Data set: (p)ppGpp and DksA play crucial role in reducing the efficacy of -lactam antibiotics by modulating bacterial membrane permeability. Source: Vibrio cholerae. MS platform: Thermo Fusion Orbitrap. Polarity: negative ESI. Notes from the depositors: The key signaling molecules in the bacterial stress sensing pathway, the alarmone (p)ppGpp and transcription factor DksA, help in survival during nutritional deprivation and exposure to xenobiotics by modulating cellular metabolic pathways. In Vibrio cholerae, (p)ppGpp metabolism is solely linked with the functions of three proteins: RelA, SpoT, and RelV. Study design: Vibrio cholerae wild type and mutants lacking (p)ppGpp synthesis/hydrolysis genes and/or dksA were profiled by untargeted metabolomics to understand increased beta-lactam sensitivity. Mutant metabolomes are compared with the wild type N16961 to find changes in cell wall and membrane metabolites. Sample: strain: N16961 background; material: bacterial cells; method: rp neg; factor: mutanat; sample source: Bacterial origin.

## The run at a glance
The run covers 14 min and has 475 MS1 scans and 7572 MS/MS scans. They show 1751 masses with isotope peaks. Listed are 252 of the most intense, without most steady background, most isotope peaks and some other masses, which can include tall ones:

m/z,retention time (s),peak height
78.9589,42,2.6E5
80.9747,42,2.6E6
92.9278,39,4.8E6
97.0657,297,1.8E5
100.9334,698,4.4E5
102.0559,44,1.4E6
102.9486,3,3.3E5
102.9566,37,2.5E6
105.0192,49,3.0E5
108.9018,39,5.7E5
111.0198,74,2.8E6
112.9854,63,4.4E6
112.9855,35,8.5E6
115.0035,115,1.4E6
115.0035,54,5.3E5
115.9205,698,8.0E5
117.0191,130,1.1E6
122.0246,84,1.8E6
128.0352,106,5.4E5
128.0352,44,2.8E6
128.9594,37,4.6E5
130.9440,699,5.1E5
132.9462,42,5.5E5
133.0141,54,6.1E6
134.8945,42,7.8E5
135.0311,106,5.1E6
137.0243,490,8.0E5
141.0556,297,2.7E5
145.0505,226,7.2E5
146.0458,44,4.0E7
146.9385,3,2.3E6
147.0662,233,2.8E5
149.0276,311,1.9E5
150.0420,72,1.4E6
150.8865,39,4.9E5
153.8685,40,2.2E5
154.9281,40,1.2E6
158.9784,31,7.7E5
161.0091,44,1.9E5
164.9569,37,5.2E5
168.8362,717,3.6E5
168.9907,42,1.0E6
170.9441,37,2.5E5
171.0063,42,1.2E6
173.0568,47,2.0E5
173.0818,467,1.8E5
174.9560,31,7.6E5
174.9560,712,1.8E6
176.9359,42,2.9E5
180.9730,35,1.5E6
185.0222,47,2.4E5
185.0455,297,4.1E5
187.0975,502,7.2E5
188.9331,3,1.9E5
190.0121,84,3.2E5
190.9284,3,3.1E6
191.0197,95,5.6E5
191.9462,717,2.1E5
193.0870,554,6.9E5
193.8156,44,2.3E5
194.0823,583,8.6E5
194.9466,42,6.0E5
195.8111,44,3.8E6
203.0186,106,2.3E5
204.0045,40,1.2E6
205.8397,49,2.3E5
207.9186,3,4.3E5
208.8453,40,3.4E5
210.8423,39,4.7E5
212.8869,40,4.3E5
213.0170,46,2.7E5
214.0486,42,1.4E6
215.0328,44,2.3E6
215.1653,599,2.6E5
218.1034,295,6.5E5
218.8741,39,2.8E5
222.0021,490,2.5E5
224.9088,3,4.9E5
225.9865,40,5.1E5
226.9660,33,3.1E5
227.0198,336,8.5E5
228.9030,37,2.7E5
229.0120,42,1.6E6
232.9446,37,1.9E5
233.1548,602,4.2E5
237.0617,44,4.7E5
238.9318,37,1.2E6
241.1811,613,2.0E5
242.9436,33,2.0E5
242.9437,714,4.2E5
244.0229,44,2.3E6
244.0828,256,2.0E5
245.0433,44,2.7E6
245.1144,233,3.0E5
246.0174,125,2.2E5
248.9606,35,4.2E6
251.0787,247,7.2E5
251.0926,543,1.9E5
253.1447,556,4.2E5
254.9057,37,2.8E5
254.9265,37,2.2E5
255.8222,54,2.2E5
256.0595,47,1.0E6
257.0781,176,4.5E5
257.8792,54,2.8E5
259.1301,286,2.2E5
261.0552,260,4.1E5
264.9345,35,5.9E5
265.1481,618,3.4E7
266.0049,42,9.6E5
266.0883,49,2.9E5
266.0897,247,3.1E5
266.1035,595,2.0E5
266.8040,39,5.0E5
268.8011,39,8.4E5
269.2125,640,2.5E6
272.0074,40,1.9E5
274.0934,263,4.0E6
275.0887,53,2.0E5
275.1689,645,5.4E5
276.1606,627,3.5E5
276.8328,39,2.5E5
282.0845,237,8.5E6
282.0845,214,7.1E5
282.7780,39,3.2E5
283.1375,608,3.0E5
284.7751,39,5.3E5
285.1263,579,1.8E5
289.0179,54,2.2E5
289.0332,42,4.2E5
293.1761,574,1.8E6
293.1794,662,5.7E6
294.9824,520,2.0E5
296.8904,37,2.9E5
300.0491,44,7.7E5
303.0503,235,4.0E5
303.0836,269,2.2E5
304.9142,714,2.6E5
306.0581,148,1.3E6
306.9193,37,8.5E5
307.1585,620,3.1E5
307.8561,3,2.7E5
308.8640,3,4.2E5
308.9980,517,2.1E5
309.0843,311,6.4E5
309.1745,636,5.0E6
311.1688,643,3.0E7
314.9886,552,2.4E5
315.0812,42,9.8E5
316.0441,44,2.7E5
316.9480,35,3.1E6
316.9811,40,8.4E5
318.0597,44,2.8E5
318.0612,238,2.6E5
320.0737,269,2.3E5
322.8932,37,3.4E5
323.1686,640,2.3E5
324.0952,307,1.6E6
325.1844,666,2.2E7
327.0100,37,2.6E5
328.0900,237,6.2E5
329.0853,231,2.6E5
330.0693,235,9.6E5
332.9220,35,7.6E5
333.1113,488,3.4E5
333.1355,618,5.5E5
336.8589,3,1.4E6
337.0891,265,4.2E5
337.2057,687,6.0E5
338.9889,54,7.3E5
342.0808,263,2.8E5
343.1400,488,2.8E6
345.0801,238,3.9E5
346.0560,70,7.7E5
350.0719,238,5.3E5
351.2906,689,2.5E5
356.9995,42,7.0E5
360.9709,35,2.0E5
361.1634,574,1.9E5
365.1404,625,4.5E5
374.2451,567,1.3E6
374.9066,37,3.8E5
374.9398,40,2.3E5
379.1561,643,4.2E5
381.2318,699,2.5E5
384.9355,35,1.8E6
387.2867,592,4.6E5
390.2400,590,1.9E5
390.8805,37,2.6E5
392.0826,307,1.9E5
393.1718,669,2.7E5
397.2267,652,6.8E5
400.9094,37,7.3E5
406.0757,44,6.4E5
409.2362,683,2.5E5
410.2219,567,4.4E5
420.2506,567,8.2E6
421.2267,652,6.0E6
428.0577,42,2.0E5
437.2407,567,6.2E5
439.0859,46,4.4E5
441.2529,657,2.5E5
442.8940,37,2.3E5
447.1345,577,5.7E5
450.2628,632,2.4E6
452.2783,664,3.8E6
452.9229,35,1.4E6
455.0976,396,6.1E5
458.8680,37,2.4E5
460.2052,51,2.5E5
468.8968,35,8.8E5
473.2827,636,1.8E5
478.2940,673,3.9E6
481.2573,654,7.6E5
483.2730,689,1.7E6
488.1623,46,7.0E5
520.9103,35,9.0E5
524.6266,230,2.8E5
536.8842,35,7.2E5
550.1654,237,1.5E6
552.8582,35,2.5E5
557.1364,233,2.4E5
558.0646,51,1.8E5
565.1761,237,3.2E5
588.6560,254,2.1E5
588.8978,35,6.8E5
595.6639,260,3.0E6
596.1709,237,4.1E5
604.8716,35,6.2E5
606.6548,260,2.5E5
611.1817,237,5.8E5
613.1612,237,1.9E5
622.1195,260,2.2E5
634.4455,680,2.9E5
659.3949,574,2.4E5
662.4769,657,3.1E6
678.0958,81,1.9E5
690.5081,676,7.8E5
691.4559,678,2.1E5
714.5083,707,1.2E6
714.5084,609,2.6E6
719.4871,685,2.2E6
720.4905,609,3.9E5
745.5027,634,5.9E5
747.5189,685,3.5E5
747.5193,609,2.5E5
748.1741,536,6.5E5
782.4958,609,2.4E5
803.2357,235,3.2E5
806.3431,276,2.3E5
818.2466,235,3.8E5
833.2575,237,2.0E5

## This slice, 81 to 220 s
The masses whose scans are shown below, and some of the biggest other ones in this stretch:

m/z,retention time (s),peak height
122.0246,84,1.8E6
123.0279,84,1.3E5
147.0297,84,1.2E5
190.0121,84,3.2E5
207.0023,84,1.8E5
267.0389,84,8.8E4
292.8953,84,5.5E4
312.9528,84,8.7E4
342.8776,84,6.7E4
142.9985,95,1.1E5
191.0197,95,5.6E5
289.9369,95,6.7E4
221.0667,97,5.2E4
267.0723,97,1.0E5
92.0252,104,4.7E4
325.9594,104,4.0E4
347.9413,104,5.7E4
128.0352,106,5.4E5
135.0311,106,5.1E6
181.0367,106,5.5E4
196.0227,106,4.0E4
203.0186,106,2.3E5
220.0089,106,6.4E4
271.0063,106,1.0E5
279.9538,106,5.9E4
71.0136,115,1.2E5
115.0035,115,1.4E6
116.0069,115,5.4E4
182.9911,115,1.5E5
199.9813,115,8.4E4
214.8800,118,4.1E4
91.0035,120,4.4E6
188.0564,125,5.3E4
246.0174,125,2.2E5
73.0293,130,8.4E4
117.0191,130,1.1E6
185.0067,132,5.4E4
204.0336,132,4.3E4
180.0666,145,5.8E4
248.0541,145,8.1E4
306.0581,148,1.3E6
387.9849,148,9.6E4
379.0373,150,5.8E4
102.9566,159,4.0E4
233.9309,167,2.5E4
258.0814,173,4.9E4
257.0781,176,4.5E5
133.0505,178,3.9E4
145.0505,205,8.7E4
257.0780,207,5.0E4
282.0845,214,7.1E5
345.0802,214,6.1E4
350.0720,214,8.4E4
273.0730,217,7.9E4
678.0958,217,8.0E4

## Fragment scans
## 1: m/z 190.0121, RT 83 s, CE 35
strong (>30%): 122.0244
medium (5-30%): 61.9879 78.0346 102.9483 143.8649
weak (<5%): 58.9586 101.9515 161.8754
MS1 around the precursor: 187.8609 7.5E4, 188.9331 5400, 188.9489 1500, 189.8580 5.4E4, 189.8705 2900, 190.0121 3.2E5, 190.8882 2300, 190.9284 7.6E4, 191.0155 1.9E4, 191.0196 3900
Likely formula C6H5NO2 ([M-H+HCOONa]-, ion C7H5NNaO4-). Another ion of the same compound would help confirm this.
Peak assignments:
- 78.0346 C5H4N-
- 122.0244 C6H4NO2- loss of CHNaO2

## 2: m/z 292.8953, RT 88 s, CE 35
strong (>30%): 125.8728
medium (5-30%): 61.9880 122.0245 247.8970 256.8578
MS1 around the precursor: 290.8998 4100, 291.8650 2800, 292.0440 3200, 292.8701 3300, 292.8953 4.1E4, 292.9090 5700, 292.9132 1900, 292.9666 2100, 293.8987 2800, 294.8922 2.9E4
Reads as inorganic or metal-containing ion.

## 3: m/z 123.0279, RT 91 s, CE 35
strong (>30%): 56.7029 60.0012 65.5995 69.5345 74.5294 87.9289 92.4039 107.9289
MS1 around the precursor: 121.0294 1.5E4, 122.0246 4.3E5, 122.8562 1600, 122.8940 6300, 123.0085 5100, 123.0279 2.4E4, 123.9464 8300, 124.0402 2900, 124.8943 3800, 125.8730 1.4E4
Best ion formula, uncertain: C6H4NO2-. The selected precursor is its M+1 isotope peak.

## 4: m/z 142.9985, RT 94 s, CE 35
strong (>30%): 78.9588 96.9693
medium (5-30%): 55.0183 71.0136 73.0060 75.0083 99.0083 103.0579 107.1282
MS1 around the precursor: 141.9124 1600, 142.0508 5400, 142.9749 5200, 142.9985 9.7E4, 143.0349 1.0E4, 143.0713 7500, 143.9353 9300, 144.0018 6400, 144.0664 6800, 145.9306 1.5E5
Reads as inorganic or metal-containing ion.

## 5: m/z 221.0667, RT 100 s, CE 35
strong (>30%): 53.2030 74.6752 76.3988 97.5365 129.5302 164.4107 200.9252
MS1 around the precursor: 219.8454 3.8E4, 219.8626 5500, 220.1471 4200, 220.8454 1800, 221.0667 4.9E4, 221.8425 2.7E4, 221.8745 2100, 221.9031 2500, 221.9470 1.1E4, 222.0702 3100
Composition C8H13O7-; not identified further. Another ion of the same compound would help confirm this. Much of the strong signal is not assigned to this ion.

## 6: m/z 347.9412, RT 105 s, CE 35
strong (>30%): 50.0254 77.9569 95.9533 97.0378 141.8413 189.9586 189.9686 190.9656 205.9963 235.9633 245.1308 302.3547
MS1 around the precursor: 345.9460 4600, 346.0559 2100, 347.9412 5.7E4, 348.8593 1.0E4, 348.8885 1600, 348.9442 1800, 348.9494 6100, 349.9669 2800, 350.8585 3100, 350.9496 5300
Reads as inorganic or metal-containing ion.

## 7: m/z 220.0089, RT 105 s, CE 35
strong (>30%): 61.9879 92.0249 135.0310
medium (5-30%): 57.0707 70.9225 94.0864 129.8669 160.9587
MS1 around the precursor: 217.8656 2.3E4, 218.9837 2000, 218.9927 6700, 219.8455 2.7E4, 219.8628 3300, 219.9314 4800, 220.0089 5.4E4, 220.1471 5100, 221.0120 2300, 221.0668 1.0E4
No confident match or formula.

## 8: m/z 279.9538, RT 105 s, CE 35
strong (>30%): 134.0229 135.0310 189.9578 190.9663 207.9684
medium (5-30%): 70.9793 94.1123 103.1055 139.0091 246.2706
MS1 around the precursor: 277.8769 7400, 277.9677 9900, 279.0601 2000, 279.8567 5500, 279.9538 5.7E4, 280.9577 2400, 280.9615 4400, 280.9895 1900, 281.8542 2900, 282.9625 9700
Reads as inorganic or metal-containing ion.

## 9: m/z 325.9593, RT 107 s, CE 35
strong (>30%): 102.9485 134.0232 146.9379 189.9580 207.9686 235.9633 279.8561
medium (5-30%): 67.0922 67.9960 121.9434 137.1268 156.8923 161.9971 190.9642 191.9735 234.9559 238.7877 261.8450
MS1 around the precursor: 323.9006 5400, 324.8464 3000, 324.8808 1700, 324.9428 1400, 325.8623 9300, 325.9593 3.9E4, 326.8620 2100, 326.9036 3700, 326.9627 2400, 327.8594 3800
Reads as inorganic or metal-containing ion.

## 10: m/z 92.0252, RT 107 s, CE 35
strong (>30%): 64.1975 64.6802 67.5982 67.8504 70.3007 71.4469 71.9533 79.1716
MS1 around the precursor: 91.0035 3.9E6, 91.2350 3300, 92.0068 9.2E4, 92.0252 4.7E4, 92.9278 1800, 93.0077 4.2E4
Composition C4H2N3-; not identified further. Possibly formed in the source. Much of the strong signal is not assigned to this ion. The spectrum may be mixed.

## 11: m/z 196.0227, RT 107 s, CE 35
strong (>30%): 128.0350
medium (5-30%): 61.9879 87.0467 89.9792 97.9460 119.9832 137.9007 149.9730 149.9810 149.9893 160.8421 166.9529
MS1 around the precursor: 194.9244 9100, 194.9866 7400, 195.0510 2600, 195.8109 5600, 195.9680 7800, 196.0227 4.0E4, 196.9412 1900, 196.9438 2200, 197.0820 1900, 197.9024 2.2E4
Losses from the precursor: C2H6O to 149.9810.

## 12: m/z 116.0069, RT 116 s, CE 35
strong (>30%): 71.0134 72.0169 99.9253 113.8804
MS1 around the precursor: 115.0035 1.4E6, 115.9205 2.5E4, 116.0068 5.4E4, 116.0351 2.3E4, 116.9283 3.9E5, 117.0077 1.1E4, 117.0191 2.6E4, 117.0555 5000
Composition C4H3O4-; not identified further. The selected precursor is its M+1 isotope peak.

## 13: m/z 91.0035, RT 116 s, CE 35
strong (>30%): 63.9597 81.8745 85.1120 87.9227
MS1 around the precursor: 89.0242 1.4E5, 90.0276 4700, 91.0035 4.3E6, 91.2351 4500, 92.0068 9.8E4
Reads as inorganic or metal-containing ion.

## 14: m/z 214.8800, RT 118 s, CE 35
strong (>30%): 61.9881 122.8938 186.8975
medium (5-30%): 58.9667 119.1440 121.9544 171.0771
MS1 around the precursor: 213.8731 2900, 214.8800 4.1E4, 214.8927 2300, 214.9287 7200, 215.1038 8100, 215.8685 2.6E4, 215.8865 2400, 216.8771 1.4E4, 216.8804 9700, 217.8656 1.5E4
Reads as inorganic or metal-containing ion.

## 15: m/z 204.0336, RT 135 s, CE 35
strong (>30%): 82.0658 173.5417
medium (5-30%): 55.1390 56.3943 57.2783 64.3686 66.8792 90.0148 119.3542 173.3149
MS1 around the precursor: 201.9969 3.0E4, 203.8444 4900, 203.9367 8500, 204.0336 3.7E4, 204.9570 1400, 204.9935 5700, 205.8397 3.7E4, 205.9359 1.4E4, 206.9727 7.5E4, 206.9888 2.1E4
Best ion formula, uncertain: C7H10NO4S-. A better scan would help confirm this. Much of the strong signal is not assigned to this ion.

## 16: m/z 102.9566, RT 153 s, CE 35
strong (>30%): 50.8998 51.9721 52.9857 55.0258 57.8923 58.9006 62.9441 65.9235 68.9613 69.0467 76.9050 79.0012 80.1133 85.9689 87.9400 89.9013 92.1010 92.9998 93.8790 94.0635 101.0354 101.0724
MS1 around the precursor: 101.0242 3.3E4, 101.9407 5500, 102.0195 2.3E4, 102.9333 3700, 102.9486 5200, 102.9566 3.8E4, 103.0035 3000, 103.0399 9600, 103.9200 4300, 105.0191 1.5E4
Reads as inorganic or metal-containing ion.

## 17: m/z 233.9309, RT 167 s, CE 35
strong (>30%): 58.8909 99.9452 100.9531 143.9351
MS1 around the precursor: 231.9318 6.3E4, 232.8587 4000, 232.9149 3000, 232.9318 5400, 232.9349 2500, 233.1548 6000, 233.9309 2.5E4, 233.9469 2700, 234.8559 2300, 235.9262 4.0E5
Reads as inorganic or metal-containing ion.

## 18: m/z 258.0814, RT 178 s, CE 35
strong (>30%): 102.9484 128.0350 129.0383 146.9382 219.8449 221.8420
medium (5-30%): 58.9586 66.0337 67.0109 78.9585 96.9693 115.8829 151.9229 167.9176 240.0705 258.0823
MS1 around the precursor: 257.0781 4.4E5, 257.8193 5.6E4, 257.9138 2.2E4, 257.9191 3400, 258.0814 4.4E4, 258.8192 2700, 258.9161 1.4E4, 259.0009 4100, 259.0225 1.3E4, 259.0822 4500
Composition C10H13N2O6-; not identified further. The selected precursor is its M+1 isotope peak. The spectrum may be mixed.

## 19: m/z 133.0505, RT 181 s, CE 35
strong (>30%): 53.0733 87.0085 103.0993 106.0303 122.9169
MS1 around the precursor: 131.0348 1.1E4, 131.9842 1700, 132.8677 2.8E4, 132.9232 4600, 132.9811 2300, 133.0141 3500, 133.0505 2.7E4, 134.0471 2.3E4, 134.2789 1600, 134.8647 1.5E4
Best ion formula, uncertain: C5H9O4-. Much of the strong signal is not assigned to this ion. The spectrum may be mixed.

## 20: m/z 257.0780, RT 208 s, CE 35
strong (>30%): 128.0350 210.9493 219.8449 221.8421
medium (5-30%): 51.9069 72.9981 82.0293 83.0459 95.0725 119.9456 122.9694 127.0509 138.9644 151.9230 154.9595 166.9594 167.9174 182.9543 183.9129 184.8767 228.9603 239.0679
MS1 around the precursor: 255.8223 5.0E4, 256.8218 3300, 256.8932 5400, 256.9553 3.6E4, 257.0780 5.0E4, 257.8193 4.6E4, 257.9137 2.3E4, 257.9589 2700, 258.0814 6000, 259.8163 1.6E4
Reads as inorganic or metal-containing ion. The spectrum may be mixed.

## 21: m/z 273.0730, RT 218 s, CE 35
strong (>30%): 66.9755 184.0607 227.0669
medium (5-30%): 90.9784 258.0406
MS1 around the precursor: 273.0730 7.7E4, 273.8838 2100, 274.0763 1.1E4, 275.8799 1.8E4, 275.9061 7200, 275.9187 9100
Composition C10H13N2O7-; not identified further.
Peak assignments:
- 184.0607 C8H10NO4- loss of C2H3NO3
- 227.0669 C9H11N2O5- loss of CH2O2

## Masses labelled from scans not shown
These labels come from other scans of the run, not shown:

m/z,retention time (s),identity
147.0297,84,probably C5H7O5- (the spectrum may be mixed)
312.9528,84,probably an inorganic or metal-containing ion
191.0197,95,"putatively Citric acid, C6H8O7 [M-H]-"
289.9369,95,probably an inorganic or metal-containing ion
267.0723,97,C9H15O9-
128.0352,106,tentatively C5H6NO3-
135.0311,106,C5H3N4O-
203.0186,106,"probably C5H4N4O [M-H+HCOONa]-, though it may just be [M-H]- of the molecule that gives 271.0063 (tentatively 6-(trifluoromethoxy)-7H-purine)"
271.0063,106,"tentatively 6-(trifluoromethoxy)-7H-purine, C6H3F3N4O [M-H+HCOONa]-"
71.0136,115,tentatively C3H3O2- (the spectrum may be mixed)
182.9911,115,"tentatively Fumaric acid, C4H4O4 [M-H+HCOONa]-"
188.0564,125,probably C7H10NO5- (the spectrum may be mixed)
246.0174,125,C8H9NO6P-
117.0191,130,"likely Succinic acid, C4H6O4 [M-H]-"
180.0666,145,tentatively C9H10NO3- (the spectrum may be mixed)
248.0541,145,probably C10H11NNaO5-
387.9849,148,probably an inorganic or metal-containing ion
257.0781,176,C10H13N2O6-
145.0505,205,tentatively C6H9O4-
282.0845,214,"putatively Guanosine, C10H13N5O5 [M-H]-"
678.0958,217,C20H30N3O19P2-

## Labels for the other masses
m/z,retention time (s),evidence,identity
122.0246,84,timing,probably [M-H]- of the molecule that gives 190.0121 (C6H5NO2)
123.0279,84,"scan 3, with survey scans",probably an isotope peak of 122.0246
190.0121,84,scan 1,probably C6H5NO2 [M-H+HCOONa]-
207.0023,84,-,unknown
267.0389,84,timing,probably [2M+Na-2H]- of the molecule that gives 190.0121 (C6H5NO2)
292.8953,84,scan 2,probably an inorganic or metal-containing ion
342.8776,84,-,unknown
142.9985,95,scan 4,probably an inorganic or metal-containing ion
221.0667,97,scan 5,probably C8H13O7- (the spectrum may be mixed)
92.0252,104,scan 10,probably C4H2N3- (the spectrum may be mixed)
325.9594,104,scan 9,probably an inorganic or metal-containing ion
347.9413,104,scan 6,probably an inorganic or metal-containing ion
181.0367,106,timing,probably [M+HCOO]- of the molecule that gives 135.0311 (C5H4N4O)
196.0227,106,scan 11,unknown
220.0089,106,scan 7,unknown
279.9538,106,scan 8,probably an inorganic or metal-containing ion
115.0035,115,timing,probably [M-H]- of the molecule that gives 182.9911 (tentatively Fumaric acid)
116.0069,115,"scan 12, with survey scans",probably an isotope peak of 115.0035
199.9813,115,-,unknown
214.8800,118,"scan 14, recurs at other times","probably an inorganic or metal-containing ion (perhaps background, or a peak's tail)"
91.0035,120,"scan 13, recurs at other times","probably an inorganic or metal-containing ion (perhaps background, or a peak's tail)"
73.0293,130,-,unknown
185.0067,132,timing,probably [M-H+HCOONa]- of the molecule that gives 117.0191 (likely Succinic acid)
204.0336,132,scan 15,tentatively C7H10NO4S- (the spectrum may be mixed)
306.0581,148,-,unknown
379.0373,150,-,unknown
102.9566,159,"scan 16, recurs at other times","probably an inorganic or metal-containing ion (perhaps background, or a peak's tail)"
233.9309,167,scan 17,probably an inorganic or metal-containing ion
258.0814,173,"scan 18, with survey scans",probably an isotope peak of 257.0781
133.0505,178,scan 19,tentatively C5H9O4- (the spectrum may be mixed)
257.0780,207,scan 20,probably an inorganic or metal-containing ion
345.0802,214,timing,probably [M+NO3]- of the molecule that gives 282.0845 (putatively Guanosine)
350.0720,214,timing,probably [M-H+HCOONa]- of the molecule that gives 282.0845 (putatively Guanosine)
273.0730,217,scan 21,C10H13N2O7-

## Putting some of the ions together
- At 84 s, 3 masses probably come from one molecule, C6H5NO2: 190.0121 [M-H+HCOONa]-, 122.0246 [M-H]- and 267.0389 [2M+Na-2H]-.
- At 106 s, 2 masses probably come from one molecule, C5H4N4O: 135.0311 [M-H]- and 181.0367 [M+HCOO]-.
- At 115 s, 2 masses probably come from one molecule, tentatively Fumaric acid (C4H4O4): 182.9911 [M-H+HCOONa]- and 115.0035 [M-H]-.
- At 130 s, 2 masses probably come from one molecule, likely Succinic acid (C4H6O4): 117.0191 [M-H]- and 185.0067 [M-H+HCOONa]-.
- At 214 s, 3 masses probably come from one molecule, putatively Guanosine (C10H13N5O5): 282.0845 [M-H]-, 345.0802 [M+NO3]- and 350.0720 [M-H+HCOONa]-.